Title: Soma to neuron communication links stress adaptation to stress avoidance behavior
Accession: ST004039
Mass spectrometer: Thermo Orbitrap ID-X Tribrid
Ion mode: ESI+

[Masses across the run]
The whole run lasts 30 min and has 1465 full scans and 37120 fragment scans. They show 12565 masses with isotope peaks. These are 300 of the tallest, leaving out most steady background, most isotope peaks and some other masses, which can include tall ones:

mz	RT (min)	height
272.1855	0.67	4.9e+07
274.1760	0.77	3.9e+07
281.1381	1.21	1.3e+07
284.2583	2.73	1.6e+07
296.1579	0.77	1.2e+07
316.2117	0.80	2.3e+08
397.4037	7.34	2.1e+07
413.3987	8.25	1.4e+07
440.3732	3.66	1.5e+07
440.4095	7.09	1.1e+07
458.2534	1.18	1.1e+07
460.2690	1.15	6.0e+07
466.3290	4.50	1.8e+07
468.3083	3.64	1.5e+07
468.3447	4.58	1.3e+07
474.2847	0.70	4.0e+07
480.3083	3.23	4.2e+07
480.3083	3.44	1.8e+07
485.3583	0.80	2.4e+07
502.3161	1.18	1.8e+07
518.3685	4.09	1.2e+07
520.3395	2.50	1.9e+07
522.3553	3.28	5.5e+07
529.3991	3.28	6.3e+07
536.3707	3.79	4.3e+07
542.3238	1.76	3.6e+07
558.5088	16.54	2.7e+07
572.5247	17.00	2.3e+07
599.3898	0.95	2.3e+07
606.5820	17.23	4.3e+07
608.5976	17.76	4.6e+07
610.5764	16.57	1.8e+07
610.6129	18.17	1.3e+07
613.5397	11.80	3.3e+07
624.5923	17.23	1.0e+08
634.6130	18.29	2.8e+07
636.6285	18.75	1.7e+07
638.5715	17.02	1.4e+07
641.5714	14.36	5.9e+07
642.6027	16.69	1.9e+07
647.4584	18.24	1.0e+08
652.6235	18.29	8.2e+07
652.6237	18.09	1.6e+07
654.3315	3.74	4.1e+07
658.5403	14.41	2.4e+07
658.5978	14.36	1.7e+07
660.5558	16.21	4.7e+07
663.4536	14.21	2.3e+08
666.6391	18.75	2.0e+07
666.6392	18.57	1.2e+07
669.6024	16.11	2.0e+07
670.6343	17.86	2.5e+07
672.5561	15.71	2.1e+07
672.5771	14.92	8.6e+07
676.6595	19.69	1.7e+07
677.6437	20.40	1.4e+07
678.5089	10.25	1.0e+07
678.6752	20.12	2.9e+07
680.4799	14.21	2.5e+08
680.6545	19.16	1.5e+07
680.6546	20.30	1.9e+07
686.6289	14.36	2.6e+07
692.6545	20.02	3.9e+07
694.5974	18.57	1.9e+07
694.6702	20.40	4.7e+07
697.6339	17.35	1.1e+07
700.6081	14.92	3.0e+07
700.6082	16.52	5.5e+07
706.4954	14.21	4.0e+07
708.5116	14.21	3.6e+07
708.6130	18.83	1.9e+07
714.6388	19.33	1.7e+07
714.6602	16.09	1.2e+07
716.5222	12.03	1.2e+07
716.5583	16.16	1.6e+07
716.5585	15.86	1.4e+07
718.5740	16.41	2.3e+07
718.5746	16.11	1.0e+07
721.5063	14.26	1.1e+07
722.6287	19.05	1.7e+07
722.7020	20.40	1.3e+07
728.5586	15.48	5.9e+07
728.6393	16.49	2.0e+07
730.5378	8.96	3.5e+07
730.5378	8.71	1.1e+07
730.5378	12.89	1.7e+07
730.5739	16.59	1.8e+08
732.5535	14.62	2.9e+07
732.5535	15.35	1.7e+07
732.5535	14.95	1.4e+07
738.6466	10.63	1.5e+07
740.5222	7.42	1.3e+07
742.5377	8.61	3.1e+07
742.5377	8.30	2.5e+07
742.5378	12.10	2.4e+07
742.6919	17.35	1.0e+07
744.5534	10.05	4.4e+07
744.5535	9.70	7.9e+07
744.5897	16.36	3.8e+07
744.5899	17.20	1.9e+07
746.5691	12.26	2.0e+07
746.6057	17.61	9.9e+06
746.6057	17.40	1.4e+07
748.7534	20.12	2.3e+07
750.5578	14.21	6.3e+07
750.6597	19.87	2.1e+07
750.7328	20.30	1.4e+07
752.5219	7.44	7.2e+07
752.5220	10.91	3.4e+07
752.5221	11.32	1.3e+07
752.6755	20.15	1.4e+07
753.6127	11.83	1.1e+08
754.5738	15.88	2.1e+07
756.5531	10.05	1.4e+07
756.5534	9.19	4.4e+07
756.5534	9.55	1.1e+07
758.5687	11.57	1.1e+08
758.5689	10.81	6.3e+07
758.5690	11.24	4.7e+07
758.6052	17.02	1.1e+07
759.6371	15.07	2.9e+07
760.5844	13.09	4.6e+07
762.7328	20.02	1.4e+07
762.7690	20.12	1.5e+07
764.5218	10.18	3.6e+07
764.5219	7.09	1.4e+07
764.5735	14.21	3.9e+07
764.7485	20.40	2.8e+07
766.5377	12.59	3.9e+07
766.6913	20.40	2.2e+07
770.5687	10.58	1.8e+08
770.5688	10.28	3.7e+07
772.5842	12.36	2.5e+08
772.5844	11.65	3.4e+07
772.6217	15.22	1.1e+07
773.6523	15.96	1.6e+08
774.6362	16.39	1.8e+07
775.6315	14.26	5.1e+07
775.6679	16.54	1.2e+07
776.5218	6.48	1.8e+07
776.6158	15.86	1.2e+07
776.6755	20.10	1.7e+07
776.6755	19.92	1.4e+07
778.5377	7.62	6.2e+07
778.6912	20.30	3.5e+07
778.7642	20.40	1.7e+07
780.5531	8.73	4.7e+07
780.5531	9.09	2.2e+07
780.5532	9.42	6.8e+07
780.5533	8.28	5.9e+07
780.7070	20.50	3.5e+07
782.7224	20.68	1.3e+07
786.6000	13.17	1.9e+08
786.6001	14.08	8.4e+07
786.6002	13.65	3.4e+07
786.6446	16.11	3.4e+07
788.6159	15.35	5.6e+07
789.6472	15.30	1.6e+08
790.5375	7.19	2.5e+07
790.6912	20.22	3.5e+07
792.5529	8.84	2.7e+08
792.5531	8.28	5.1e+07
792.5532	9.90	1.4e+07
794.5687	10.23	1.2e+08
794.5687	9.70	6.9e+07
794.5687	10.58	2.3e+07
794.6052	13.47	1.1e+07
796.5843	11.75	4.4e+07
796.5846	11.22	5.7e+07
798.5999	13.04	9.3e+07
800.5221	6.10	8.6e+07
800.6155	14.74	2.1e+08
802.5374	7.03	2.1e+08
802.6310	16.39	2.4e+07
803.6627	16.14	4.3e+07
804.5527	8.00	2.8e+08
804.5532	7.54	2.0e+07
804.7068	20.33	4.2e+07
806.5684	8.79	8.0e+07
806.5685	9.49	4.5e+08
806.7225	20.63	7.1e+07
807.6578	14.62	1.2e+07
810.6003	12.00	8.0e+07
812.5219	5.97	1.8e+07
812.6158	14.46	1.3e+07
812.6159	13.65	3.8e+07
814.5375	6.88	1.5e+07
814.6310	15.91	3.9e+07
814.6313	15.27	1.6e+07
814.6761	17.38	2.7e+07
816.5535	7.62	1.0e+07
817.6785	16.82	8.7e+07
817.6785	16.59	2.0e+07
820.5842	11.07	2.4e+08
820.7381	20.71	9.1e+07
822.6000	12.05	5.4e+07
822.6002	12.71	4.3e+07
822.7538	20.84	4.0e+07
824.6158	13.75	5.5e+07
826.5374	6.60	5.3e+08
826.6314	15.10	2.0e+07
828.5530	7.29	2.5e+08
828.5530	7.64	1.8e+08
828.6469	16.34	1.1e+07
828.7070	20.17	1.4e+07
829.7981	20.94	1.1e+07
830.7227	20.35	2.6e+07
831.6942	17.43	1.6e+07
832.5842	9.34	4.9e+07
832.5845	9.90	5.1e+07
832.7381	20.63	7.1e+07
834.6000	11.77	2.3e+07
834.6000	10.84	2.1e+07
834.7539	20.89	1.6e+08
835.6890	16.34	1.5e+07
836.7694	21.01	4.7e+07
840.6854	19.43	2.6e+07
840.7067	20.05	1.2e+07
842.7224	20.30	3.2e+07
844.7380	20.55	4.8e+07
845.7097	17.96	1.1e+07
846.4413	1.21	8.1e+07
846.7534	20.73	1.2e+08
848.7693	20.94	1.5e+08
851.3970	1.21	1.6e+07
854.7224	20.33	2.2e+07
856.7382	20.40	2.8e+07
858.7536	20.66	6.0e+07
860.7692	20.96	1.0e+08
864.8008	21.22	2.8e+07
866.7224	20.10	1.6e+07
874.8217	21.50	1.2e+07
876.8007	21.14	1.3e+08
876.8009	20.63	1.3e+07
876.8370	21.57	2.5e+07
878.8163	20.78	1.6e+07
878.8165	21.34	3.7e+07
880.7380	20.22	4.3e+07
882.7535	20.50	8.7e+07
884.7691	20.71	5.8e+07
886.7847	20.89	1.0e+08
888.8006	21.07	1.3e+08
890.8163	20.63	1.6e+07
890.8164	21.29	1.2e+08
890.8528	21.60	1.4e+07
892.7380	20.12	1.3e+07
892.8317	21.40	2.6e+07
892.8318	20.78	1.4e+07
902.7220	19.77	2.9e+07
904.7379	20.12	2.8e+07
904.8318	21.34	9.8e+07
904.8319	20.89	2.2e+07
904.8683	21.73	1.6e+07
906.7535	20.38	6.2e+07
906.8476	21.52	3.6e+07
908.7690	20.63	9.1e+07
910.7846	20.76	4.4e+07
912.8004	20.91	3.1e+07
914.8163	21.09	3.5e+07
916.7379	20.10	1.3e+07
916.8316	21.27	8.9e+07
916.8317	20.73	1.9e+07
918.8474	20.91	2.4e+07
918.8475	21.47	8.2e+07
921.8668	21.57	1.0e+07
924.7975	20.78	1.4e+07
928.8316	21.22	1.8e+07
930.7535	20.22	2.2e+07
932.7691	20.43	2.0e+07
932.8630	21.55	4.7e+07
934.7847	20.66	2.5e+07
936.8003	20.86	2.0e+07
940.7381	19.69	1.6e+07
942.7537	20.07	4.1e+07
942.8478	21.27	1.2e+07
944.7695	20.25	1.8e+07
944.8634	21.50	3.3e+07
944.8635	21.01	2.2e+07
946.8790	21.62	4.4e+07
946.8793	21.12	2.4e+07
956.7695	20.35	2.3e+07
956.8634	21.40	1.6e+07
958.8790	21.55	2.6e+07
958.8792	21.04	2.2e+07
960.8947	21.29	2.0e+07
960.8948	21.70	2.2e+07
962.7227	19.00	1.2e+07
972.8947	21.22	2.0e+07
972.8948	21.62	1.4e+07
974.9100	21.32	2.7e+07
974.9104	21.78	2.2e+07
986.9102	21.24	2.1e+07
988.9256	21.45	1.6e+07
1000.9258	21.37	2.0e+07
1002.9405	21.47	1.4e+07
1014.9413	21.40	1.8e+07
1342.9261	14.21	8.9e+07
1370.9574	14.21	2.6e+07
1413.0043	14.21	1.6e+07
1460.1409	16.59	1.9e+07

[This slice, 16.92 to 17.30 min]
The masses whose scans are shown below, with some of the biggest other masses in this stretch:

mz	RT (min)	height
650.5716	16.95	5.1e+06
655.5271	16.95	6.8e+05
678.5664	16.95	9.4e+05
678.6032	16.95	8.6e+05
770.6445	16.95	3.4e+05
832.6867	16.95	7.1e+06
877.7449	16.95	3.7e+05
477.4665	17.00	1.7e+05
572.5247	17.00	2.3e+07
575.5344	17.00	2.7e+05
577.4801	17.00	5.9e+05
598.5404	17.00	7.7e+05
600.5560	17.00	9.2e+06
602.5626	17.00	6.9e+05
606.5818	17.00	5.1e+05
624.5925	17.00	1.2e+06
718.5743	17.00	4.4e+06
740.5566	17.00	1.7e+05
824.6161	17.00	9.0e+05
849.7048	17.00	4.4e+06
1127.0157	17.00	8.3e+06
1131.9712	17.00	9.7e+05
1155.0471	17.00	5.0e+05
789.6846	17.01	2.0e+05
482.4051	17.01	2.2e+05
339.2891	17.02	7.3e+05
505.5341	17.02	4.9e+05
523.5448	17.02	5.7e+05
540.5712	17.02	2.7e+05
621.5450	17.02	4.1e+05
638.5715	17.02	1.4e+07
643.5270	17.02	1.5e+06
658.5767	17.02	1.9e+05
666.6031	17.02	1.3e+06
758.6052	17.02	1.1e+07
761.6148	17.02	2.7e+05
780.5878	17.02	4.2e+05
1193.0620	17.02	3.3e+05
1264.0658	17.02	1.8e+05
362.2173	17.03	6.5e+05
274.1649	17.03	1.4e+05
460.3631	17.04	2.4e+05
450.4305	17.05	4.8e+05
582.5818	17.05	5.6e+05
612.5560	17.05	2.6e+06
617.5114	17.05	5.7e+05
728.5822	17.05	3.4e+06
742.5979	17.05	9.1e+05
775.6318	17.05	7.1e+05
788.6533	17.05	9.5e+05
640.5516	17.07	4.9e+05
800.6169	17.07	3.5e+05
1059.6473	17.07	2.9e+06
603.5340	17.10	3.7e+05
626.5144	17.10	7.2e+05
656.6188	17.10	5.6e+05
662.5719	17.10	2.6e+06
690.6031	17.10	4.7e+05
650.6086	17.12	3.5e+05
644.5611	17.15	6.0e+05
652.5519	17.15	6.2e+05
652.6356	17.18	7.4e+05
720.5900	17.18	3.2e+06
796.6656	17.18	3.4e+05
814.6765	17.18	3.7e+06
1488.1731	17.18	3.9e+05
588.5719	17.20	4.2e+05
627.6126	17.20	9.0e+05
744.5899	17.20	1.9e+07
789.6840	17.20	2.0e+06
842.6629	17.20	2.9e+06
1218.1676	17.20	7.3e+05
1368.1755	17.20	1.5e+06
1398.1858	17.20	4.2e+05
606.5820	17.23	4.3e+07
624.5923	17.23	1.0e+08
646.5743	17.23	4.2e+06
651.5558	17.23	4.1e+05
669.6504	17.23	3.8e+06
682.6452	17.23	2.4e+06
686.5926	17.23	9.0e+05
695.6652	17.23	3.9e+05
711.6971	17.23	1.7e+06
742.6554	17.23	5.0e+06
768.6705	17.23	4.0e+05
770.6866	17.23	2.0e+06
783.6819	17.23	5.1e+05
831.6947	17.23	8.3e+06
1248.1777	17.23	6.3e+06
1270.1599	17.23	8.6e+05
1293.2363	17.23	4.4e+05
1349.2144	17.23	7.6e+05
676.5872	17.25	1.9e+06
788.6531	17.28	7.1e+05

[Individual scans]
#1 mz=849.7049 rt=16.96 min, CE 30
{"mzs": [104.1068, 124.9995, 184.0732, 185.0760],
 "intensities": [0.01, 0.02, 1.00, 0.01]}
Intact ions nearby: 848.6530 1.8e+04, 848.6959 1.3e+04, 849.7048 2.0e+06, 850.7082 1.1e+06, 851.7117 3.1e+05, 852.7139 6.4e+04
The ion is C47H98N2O8P+. Class: Glycerophospholipids.
Annotated peaks:
m/z 184.0732 C5H15NO4P+

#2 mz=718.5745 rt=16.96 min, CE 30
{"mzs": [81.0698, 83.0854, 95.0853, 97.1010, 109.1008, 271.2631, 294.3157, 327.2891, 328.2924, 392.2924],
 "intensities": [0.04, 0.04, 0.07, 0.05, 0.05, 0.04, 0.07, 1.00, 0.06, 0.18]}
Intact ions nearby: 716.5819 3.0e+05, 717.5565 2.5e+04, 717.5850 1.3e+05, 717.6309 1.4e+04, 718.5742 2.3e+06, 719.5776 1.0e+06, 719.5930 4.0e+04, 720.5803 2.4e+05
Likely formula C40H80NO7P ([M+H]+, ion C40H81NO7P+). Class: Glycerophospholipids.
Annotated peaks:
m/z 81.0698 C6H9+
m/z 83.0854 C6H11+
m/z 95.0853 C7H11+
m/z 97.1010 C7H13+
m/z 109.1008 C8H13+
m/z 271.2631 C17H35O2+
m/z 294.3157 C20H40N+
m/z 327.2891 C20H39O3+
m/z 392.2924 C20H43NO4P+

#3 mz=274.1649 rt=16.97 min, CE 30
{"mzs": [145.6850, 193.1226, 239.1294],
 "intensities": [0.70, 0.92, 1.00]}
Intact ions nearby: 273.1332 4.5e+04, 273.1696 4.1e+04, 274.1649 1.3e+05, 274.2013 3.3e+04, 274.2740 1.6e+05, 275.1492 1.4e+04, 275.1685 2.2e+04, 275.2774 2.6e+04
The ion is C13H24NO5+. This scan alone may not settle the call. The spectrum may be mixed.

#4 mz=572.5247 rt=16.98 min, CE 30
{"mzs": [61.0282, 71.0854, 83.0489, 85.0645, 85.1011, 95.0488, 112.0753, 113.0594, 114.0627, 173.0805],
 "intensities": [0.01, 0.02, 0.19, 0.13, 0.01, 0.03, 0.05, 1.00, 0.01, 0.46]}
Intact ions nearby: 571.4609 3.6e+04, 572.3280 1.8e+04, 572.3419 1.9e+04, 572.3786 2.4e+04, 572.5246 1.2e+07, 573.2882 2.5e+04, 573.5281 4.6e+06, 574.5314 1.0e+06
Ion formula probably C34H70NO5+.
Annotated peaks:
m/z 83.0489 C5H7O+
m/z 85.0645 C5H9O+
m/z 113.0594 C6H9O2+
m/z 173.0805 C8H13O4+

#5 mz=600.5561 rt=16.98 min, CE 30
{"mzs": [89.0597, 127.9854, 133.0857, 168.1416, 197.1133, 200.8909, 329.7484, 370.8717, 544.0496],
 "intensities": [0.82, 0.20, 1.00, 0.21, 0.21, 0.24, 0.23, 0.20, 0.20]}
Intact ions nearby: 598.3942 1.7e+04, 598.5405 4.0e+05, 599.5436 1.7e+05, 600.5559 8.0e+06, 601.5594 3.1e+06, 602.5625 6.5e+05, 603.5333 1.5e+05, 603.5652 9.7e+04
Ion formula probably C36H74NO5+.

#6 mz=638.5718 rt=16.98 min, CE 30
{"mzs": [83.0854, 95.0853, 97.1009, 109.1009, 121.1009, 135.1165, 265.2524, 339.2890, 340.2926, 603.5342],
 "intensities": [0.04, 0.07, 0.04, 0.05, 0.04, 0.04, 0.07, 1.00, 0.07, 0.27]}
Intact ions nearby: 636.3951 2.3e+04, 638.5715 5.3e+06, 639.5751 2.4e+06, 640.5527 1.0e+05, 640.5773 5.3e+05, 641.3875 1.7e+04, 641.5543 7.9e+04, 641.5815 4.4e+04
Level 3: DG 18:1_18:1 | C39H72O5 | [M+NH4]+.
Annotated peaks:
m/z 83.0854 C6H11+
m/z 95.0853 C7H11+
m/z 97.1009 C7H13+
m/z 109.1009 C8H13+
m/z 121.1009 C9H13+
m/z 135.1165 C10H15+
m/z 265.2524 C18H33O+
m/z 339.2890 C21H39O3+
m/z 603.5342 C39H71O4+

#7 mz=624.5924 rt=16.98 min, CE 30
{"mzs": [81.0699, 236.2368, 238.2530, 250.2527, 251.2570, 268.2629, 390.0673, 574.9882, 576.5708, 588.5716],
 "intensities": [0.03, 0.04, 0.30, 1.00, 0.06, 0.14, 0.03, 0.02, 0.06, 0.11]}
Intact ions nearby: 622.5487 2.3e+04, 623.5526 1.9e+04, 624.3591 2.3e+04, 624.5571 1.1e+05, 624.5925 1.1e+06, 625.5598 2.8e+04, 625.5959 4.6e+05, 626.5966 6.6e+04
The ion is C39H78NO4+.
Annotated peaks:
m/z 236.2368 C16H30N+
m/z 238.2530 C16H32N+
m/z 250.2527 C17H32N+
m/z 268.2629 C17H34NO+
m/z 576.5708 C38H74NO2+
m/z 588.5716 C39H74NO2+

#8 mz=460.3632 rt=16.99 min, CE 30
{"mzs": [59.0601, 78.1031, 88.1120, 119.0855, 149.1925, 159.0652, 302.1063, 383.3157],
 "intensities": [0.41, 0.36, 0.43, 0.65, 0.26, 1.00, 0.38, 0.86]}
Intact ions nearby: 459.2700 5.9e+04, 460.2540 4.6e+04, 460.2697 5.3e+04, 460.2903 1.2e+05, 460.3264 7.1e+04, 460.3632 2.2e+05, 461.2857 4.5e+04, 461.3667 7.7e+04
The ion is C25H50NO6+.
Annotated peaks:
m/z 119.0855 C9H11+
m/z 159.0652 C7H11O4+
m/z 383.3157 C23H43O4+

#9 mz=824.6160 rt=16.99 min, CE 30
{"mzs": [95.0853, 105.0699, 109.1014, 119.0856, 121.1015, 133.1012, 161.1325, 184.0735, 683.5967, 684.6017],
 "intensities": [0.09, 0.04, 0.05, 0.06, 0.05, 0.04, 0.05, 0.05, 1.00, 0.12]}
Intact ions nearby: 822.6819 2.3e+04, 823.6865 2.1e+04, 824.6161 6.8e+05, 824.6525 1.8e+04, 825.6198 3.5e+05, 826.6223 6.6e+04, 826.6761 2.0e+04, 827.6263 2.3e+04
Fragments are those of a phosphatidylethanolamine. Mass fits PE 42:4, C47H86NO8P, as [M+H]+.
Annotated peaks:
m/z 95.0853 C7H11+
m/z 105.0699 C8H9+
m/z 109.1014 C8H13+
m/z 119.0856 C9H11+
m/z 121.1015 C9H13+
m/z 161.1325 C12H17+
m/z 683.5967 C45H79O4+

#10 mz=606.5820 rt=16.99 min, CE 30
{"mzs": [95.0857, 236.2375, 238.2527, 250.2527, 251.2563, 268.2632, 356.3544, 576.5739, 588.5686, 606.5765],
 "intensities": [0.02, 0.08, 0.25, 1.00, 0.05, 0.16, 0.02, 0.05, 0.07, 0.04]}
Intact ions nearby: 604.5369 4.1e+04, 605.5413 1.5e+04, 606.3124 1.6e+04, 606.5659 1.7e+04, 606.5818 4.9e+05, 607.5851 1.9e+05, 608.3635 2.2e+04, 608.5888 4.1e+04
[M+H]+ of Cer 39:2;O2, C39H75NO3.
Annotated peaks:
m/z 236.2375 C16H30N+
m/z 238.2527 C16H32N+
m/z 250.2527 C17H32N+
m/z 268.2632 C17H34NO+
m/z 588.5686 C39H74NO2+
m/z 606.5765 precursor

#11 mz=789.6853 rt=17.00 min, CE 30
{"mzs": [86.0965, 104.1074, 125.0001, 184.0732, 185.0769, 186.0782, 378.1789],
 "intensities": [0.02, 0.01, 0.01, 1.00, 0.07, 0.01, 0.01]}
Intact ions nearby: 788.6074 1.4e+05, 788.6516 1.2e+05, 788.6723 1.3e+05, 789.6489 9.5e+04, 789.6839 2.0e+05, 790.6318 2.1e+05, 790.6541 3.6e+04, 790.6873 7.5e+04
Fragments are those of a sphingomyelin. Mass fits SM 40:0;O2, C45H93N2O6P, as [M+H]+.
Annotated peaks:
m/z 184.0732 C5H15NO4P+

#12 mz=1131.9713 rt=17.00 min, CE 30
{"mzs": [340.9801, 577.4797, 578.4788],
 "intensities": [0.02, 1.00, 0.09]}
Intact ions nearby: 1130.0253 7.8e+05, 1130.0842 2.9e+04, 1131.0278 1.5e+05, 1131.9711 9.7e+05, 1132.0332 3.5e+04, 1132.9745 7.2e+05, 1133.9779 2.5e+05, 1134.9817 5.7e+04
Elutes with scan 4, and the two masses fit one molecule, C34H66O5, as [M+NH4]+ there and [2M+Na]+ here. That would make the ion C68H132NaO10+.

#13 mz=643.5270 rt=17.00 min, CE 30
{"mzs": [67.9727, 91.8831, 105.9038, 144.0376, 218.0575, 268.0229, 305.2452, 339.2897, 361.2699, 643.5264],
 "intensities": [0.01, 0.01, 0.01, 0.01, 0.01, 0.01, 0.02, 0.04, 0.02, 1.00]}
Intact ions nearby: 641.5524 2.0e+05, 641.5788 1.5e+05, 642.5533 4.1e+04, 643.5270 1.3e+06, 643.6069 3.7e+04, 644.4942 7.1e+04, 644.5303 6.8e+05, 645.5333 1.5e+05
Comes out with scan 6, and together they fit one molecule, C39H72O5, as [M+NH4]+ there and [M+Na]+ here. So this ion is probably C39H72NaO5+.

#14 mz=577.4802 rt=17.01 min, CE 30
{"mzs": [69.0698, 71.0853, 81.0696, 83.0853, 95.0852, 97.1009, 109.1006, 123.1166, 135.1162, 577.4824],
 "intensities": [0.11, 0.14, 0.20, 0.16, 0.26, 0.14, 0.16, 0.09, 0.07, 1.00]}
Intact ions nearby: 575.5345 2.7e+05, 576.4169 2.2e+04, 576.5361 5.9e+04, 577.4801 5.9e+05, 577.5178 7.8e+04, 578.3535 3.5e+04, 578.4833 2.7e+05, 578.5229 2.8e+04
Appears at about the same time as scan 4, and together they fit one molecule, C34H66O5, as [M+NH4]+ there and [M+Na]+ here. Going by this scan only: Ion formula probably C36H65O5+.
Annotated peaks:
m/z 69.0698 C5H9+
m/z 71.0853 C5H11+
m/z 81.0696 C6H9+
m/z 83.0853 C6H11+
m/z 95.0852 C7H11+
m/z 97.1009 C7H13+
m/z 109.1006 C8H13+
m/z 123.1166 C9H15+
m/z 135.1162 C10H15+
m/z 577.4824 precursor

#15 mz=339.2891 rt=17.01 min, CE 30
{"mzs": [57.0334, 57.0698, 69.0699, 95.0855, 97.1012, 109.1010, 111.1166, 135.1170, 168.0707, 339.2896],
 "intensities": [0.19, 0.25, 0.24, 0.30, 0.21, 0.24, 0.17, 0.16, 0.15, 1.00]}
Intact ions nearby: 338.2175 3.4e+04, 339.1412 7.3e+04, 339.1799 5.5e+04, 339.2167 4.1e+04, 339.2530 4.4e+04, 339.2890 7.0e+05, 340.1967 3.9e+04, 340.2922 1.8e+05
The ion is C21H39O3+. Possibly formed in the source.
Annotated peaks:
m/z 57.0334 C3H5O+
m/z 57.0698 C4H9+
m/z 69.0699 C5H9+
m/z 95.0855 C7H11+
m/z 97.1012 C7H13+
m/z 109.1010 C8H13+
m/z 111.1166 C8H15+
m/z 135.1170 C10H15+
m/z 339.2896 precursor

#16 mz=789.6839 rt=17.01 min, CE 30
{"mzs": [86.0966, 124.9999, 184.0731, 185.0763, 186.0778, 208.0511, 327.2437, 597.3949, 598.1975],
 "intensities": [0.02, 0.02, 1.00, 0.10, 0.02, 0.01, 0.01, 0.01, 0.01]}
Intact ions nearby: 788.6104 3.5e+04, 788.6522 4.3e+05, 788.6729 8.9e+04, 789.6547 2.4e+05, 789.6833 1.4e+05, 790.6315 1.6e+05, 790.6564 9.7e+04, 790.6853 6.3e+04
[M+H]+ of SM 40:0;O2, C45H93N2O6P.
Annotated peaks:
m/z 184.0731 C5H15NO4P+

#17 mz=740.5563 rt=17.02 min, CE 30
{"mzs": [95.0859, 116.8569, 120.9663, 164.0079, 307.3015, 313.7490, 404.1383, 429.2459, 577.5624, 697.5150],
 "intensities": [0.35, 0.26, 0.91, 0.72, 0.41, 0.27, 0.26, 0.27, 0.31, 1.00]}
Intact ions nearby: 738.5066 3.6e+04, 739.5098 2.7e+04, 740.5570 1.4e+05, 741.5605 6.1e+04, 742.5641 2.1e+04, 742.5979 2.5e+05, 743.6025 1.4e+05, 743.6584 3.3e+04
Elutes with scan 2, and the two masses fit one molecule, C40H80NO7P, as [M+H]+ there and [M+Na]+ here. That would make the ion C40H80NNaO7P+.

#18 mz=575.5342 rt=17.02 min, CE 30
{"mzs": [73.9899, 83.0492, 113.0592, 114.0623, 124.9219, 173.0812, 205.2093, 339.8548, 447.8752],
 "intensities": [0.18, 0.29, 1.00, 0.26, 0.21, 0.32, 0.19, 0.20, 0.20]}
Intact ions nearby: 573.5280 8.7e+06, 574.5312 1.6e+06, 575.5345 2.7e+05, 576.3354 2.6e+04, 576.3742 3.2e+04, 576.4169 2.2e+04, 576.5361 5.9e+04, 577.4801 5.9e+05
Fragments with one fitting formula: 113.0592 C6H9O2+, 83.0492 C5H7O+.

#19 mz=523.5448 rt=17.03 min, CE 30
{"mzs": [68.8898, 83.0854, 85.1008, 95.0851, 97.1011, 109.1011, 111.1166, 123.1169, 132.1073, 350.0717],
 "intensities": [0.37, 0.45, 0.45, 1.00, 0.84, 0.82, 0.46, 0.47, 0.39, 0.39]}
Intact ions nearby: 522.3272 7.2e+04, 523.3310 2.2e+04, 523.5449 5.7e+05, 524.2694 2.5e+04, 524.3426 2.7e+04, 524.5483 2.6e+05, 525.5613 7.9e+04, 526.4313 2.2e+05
Ion formula probably C35H71O2+. This scan alone may not settle the call.
Annotated peaks:
m/z 83.0854 C6H11+
m/z 85.1008 C6H13+
m/z 95.0851 C7H11+
m/z 97.1011 C7H13+
m/z 109.1011 C8H13+
m/z 111.1166 C8H15+
m/z 123.1169 C9H15+

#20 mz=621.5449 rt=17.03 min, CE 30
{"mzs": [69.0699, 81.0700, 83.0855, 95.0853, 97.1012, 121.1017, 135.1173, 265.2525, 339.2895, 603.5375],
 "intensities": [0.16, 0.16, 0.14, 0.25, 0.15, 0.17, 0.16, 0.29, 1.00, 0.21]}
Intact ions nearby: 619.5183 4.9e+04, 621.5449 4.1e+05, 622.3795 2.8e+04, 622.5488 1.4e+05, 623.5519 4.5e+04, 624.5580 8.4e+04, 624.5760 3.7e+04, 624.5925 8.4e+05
Appears at about the same time as scan 6, and the two masses fit one molecule, C39H72O5, as [M+NH4]+ there and [M+H]+ here. That would make the ion C39H73O5+.
Annotated peaks:
m/z 69.0699 C5H9+
m/z 81.0700 C6H9+
m/z 83.0855 C6H11+
m/z 95.0853 C7H11+
m/z 97.1012 C7H13+
m/z 121.1017 C9H13+
m/z 135.1173 C10H15+
m/z 265.2525 C18H33O+
m/z 339.2895 C21H39O3+

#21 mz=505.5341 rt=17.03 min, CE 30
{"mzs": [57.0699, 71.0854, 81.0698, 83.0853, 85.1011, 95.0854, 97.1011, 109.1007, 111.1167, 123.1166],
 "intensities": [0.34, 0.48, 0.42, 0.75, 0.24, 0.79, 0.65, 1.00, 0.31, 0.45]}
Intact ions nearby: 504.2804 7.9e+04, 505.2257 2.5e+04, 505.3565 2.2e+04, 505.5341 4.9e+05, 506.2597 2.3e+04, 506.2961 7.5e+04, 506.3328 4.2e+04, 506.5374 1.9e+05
Ion formula probably C35H69O+.
Annotated peaks:
m/z 57.0699 C4H9+
m/z 71.0854 C5H11+
m/z 81.0698 C6H9+
m/z 83.0853 C6H11+
m/z 85.1011 C6H13+
m/z 95.0854 C7H11+
m/z 97.1011 C7H13+
m/z 109.1007 C8H13+
m/z 111.1167 C8H15+
m/z 123.1166 C9H15+
Ranked candidates for C35H68O [M+H]+:
pentatriaconta-9,26-dien-18-ol, CCCCCCCCC=CCCCCCCCC(O)CCCCCCCC=CCCCCCCCC, p=0.07
pentatriacont-26-en-2-one, CCCCCCCCC=CCCCCCCCCCCCCCCCCCCCCCCCC(C)=O, p=0.04
not listed, p=0.89

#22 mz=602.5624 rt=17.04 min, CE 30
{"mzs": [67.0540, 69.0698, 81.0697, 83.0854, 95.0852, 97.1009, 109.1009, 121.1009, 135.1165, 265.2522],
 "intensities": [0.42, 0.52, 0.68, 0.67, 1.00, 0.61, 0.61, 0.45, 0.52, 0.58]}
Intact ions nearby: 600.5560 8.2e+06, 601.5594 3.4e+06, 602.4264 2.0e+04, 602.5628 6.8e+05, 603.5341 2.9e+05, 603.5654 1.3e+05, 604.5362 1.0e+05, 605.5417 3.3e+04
Formula candidates: C36H77NO3P+, score 0.12. Fragments with one fitting formula: 135.1165 C10H15+, 121.1009 C9H13+, 109.1009 C8H13+, 97.1009 C7H13+, 95.0852 C7H11+, 83.0854 C6H11+, 81.0697 C6H9+, 69.0698 C5H9+, 67.0540 C5H7+.

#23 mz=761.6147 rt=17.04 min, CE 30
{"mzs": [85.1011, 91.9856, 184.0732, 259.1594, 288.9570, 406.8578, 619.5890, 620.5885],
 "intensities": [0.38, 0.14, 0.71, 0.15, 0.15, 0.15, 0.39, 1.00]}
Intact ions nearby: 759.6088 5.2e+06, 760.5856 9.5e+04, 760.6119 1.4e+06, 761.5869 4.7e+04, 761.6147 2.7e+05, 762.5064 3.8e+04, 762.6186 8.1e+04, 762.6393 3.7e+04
The ion is C42H86N2O7P+. Another ion of the same compound would help confirm this.
Annotated peaks:
m/z 85.1011 C6H13+
m/z 184.0732 C5H15NO4P+
m/z 619.5890 C36H80N2O3P+

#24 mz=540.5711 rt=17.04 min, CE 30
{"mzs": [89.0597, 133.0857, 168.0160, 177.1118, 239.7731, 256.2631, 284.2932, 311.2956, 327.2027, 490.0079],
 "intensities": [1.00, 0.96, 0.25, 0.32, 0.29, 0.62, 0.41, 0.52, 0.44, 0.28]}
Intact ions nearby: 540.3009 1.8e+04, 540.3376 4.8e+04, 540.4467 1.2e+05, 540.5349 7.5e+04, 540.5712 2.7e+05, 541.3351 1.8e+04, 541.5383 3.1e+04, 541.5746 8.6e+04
Ion formula probably C35H74NO2+. Another ion of the same compound would help confirm this. The spectrum may be mixed.

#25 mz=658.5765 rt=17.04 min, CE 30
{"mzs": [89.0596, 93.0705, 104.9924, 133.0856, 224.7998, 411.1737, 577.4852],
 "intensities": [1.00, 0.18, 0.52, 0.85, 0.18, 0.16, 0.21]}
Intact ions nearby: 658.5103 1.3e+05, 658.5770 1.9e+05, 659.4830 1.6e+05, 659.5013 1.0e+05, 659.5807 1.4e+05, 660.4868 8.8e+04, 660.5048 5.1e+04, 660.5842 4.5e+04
Fragments with one fitting formula: 133.0856 C6H13O3+, 89.0596 C4H9O2+. Often a marker: 133.0856 (polyethylene glycol unit), 89.0596 (polyethylene glycol unit); isomers are possible.

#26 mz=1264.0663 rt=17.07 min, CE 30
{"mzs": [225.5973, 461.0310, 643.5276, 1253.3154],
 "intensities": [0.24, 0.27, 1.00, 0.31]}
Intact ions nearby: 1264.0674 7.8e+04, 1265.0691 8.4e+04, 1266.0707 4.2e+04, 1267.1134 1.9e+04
Elutes with scan 6, and together they fit one molecule, C39H72O5, as [M+NH4]+ there and [2M+Na]+ here. That would make the ion C78H144NaO10+.

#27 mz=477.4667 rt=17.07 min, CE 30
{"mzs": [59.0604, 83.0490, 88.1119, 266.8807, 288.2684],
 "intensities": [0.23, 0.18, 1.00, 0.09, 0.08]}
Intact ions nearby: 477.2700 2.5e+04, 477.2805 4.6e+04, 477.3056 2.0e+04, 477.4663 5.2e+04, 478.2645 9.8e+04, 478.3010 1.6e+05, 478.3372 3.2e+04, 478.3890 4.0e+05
Fragments with one fitting formula: 88.1119 C5H14N+, 83.0490 C5H7O+, 59.0604 C2H7N2+. The spectrum may be mixed.

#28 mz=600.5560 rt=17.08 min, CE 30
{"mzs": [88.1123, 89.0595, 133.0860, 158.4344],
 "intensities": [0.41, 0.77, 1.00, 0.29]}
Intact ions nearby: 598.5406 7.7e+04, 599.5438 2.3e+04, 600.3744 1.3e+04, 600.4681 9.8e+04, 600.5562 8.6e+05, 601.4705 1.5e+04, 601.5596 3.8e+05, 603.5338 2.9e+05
Ion formula probably C36H74NO5+.

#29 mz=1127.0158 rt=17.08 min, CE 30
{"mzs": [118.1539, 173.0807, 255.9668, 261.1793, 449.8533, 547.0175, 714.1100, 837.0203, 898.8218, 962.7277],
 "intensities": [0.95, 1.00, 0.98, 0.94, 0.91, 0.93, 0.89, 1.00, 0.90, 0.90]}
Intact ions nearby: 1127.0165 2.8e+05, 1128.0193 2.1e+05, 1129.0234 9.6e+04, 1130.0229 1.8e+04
Ion formula probably C68H136NO10+. Another ion of the same compound would help confirm this. Some main peaks are unassigned, so the spectrum may be mixed.

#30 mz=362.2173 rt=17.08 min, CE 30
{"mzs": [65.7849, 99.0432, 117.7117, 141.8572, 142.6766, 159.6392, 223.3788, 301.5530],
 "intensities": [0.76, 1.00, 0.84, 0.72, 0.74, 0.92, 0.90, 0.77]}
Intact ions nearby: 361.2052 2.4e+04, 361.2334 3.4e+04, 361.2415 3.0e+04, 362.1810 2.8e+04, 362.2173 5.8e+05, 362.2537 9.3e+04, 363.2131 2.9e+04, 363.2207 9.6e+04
Ion formula probably C17H32NO7+. This scan alone may not settle the call. Some main peaks are unassigned, so the spectrum may be mixed.

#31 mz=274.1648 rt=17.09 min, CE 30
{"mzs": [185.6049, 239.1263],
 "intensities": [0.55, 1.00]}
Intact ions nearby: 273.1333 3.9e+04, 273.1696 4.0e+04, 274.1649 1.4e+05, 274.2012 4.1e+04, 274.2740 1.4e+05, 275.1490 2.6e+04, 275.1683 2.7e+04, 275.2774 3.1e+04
Ion formula probably C13H24NO5+. This scan alone may not settle the call. The spectrum may be mixed.
Annotated peaks:
m/z 239.1263 C13H19O4+

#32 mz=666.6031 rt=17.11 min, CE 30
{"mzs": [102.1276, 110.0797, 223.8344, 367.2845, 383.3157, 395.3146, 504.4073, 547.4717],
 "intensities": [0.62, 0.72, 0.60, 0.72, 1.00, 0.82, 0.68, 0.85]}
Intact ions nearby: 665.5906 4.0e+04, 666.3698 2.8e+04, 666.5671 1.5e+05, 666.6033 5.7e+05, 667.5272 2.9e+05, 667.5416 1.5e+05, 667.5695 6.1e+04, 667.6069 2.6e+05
Ion formula probably C41H80NO5+.
Annotated peaks:
m/z 102.1276 C6H16N+
m/z 367.2845 C22H39O4+
m/z 383.3157 C23H43O4+
m/z 395.3146 C24H43O4+

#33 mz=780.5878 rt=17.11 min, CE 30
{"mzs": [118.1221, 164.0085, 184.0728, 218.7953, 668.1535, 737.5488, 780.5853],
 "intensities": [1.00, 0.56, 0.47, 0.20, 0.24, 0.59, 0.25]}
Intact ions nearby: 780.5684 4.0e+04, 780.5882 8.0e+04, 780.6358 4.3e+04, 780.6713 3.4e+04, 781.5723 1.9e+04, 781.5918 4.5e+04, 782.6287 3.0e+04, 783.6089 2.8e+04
[M+Na]+ of PE O-38:2, C43H84NO7P. Another ion of the same compound would help confirm this.
Annotated peaks:
m/z 118.1221 C6H16NO+
m/z 164.0085 C2H8NNaO4P+
m/z 780.5853 precursor

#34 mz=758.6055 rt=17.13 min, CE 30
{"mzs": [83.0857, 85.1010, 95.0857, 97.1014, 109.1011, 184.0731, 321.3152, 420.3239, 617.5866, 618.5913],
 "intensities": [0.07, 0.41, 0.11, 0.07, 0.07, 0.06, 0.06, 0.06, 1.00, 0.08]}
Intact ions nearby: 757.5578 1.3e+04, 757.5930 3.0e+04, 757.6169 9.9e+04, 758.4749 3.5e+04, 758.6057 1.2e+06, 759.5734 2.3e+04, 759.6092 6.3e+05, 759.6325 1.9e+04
The ion is C43H85NO7P+. Class: Glycerophospholipids.
Annotated peaks:
m/z 83.0857 C6H11+
m/z 85.1010 C6H13+
m/z 95.0857 C7H11+
m/z 97.1014 C7H13+
m/z 109.1011 C8H13+
m/z 184.0731 C5H15NO4P+
m/z 321.3152 C22H41O+
m/z 420.3239 C22H47NO4P+
m/z 617.5866 C41H77O3+

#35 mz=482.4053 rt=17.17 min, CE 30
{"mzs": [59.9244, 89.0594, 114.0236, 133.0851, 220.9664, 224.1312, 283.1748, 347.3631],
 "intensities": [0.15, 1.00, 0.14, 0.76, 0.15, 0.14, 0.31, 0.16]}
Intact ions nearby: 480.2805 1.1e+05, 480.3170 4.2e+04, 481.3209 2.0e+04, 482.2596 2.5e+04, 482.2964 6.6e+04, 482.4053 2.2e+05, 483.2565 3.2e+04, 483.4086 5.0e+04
Likely formula C25H52O7 ([M+NH4]+, ion C25H56NO7+). Class: Organooxygen compounds.
Annotated peaks:
m/z 283.1748 C12H27O7+

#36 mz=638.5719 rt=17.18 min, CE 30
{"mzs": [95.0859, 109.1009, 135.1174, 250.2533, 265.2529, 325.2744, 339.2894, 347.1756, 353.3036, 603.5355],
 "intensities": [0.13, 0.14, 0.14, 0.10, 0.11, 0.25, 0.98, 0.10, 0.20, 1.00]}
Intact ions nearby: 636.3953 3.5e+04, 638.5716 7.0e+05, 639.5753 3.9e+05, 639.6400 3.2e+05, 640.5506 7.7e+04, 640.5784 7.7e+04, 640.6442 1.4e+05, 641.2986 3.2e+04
Level 3: DG 18:1_18:1 | C39H72O5 | [M+NH4]+. Chain lengths come from the fragments; sn-positions and double-bond positions are open.
Annotated peaks:
m/z 95.0859 C7H11+
m/z 109.1009 C8H13+
m/z 135.1174 C10H15+
m/z 250.2533 C17H32N+
m/z 265.2529 C18H33O+
m/z 339.2894 C21H39O3+
m/z 353.3036 C22H41O3+

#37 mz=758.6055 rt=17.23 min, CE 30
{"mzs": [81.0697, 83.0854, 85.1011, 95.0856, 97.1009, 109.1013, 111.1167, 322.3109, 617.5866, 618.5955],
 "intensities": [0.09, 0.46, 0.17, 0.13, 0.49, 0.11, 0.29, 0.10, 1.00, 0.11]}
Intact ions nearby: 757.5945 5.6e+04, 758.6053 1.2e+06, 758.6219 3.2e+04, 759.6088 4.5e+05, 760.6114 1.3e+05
The ion is C43H85NO7P+. Class: Glycerophospholipids.
Annotated peaks:
m/z 81.0697 C6H9+
m/z 83.0854 C6H11+
m/z 85.1011 C6H13+
m/z 95.0856 C7H11+
m/z 97.1009 C7H13+
m/z 109.1013 C8H13+
m/z 111.1167 C8H15+
m/z 617.5866 C41H77O3+

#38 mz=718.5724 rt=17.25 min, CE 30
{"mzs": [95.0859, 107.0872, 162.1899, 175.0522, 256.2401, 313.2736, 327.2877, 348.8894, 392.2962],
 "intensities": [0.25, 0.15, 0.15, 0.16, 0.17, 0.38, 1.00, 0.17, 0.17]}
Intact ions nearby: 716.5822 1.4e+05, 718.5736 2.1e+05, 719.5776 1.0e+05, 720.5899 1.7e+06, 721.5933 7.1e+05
The ion is C40H81NO7P+. Class: Glycerophospholipids.
Annotated peaks:
m/z 95.0859 C7H11+
m/z 175.0522 C7H12O3P+
m/z 313.2736 C19H37O3+
m/z 327.2877 C20H39O3+

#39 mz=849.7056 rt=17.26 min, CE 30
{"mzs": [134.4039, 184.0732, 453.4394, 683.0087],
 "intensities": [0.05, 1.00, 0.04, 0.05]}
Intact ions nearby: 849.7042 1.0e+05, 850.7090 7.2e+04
Ion formula probably C47H98N2O8P+.
Annotated peaks:
m/z 184.0732 C5H15NO4P+
m/z 453.4394 C28H57N2O2+

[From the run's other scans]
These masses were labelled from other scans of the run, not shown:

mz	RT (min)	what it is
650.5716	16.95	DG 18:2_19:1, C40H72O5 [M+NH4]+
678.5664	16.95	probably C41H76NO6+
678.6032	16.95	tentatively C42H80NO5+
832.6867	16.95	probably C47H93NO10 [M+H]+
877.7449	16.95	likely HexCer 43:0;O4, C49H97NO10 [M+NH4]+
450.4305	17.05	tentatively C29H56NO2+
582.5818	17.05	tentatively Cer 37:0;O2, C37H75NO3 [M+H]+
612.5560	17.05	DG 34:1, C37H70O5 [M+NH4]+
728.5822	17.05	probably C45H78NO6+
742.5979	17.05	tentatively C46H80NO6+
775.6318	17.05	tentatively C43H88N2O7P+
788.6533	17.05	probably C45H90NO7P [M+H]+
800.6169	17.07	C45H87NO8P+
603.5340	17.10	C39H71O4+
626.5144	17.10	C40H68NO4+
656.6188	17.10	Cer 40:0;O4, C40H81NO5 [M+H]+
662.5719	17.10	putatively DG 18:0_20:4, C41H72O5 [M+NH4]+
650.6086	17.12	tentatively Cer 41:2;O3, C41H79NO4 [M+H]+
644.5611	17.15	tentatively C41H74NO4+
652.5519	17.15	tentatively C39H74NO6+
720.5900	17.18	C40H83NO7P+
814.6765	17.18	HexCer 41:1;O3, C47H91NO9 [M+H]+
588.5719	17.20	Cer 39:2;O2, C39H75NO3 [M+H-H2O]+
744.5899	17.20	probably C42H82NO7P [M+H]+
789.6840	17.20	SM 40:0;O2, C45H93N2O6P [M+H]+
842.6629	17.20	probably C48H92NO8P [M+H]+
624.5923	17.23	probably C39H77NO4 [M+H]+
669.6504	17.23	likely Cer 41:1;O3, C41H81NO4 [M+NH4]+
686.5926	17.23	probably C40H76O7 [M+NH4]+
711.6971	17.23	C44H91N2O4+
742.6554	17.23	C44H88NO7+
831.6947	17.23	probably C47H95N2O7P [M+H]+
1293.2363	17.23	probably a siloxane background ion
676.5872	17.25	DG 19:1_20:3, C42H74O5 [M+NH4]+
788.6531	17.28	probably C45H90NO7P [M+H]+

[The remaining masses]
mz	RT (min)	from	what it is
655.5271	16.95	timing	probably [M+Na]+ of the molecule that gives 650.5716 (DG 18:2_19:1)
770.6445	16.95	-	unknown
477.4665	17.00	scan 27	unknown
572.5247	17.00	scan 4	tentatively C34H70NO5+, which with 1131.9712 fits [M+NH4]+ of C34H66O5
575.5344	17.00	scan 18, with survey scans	probably an isotope peak of 572.5247
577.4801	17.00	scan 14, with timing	tentatively C36H65O5+, though it may just be [M+Na]+ of the molecule that gives 572.5247 (tentatively C34H66O5)
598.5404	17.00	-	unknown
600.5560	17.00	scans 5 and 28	tentatively C36H74NO5+
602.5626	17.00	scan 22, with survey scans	probably an isotope peak of 600.5560
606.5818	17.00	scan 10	Cer 39:2;O2, C39H75NO3 [M+H]+
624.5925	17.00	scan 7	C39H78NO4+
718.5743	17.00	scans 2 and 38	probably C40H80NO7P [M+H]+
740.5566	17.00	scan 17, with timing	probably [M+Na]+ of the molecule that gives 718.5743 (C40H80NO7P)
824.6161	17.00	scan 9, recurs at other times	PE 42:4, C47H86NO8P [M+H]+ (perhaps background, or a peak's tail)
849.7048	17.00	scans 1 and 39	C47H98N2O8P+
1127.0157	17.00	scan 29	tentatively C68H136NO10+ (the spectrum may be mixed)
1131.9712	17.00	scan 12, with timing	probably [2M+Na]+ of the molecule that gives 572.5247 (tentatively C34H66O5)
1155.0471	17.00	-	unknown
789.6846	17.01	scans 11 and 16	SM 40:0;O2, C45H93N2O6P [M+H]+
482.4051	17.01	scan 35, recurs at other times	probably C25H52O7 [M+NH4]+ (perhaps background, or a peak's tail)
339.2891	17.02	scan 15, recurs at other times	C21H39O3+ (perhaps background, or a peak's tail)
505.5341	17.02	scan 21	tentatively C35H69O+
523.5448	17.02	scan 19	tentatively C35H71O2+
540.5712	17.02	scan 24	tentatively C35H74NO2+ (the spectrum may be mixed)
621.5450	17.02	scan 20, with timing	probably [M+H]+ of the molecule that gives 638.5715 (DG 18:1_18:1)
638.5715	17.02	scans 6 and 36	DG 18:1_18:1, C39H72O5 [M+NH4]+
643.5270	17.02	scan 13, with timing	probably [M+Na]+ of the molecule that gives 638.5715 (DG 18:1_18:1)
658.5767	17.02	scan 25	unknown
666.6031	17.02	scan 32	tentatively C41H80NO5+
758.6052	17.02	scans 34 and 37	C43H85NO7P+
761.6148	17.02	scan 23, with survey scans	probably an isotope peak of 758.6052, and not the ion that its scan alone suggests
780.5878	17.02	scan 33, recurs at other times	likely PE O-38:2, C43H84NO7P [M+Na]+ (perhaps background, or a peak's tail)
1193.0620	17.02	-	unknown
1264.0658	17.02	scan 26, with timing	probably [2M+Na]+ of the molecule that gives 638.5715 (DG 18:1_18:1)
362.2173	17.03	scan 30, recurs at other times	tentatively C17H32NO7+ (the spectrum may be mixed) (perhaps background, or a peak's tail)
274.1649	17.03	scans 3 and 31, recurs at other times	probably C13H24NO5+ (the spectrum may be mixed) (perhaps background, or a peak's tail)
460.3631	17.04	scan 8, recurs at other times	C25H50NO6+ (perhaps background, or a peak's tail)
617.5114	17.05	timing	probably [M+Na]+ of the molecule that gives 612.5560 (DG 34:1)
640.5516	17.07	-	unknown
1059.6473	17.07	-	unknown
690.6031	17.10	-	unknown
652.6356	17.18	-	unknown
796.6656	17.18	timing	probably [M+H-H2O]+ of the molecule that gives 814.6765 (HexCer 41:1;O3)
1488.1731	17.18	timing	probably [2M+H]+ of the molecule that gives 744.5899 (C42H82NO7P)
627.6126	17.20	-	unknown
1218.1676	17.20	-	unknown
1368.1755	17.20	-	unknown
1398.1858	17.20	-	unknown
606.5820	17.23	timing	probably [M+H]+ of the molecule that gives 588.5719 (Cer 39:2;O2)
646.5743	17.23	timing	probably [M+Na]+ of the molecule that gives 624.5923 (C39H77NO4)
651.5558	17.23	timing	probably [M+H-H2O]+ of the molecule that gives 686.5926 (C40H76O7)
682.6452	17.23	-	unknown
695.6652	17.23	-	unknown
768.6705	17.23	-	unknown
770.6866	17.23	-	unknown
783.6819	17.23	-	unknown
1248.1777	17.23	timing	probably [2M+H]+ of the molecule that gives 624.5923 (C39H77NO4)
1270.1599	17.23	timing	probably [2M+Na]+ of the molecule that gives 624.5923 (C39H77NO4)
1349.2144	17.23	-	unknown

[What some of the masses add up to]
- At 16.95 min, 2 masses probably come from one molecule, DG 18:2_19:1 (C40H72O5): 650.5716 [M+NH4]+ and 655.5271 [M+Na]+.
- At 17.00 min, 2 masses probably come from one molecule, C40H80NO7P: 718.5743 [M+H]+ and 740.5566 [M+Na]+.
- At 17.00 min, 2 masses probably come from one molecule, C34H66O5: 572.5247 [M+NH4]+ and 1131.9712 [2M+Na]+.
- At 17.02 min, 4 masses probably come from one molecule, DG 18:1_18:1 (C39H72O5): 638.5715 [M+NH4]+, 621.5450 [M+H]+, 643.5270 [M+Na]+ and 1264.0658 [2M+Na]+.
- At 17.05 min, 2 masses probably come from one molecule, DG 34:1 (C37H70O5): 612.5560 [M+NH4]+ and 617.5114 [M+Na]+.
- At 17.18 min, 2 masses probably come from one molecule, HexCer 41:1;O3 (C47H91NO9): 814.6765 [M+H]+ and 796.6656 [M+H-H2O]+.
- At 17.20 min, 2 masses probably come from one molecule, Cer 39:2;O2 (C39H75NO3): 588.5719 [M+H-H2O]+ and 606.5820 [M+H]+.
- At 17.20 min, 2 masses probably come from one molecule, C42H82NO7P: 744.5899 [M+H]+ and 1488.1731 [2M+H]+.
- At 17.23 min, 4 masses probably come from one molecule, C39H77NO4: 624.5923 [M+H]+, 646.5743 [M+Na]+, 1248.1777 [2M+H]+ and 1270.1599 [2M+Na]+.
- At 17.23 min, 2 masses probably come from one molecule, C40H76O7: 686.5926 [M+NH4]+ and 651.5558 [M+H-H2O]+.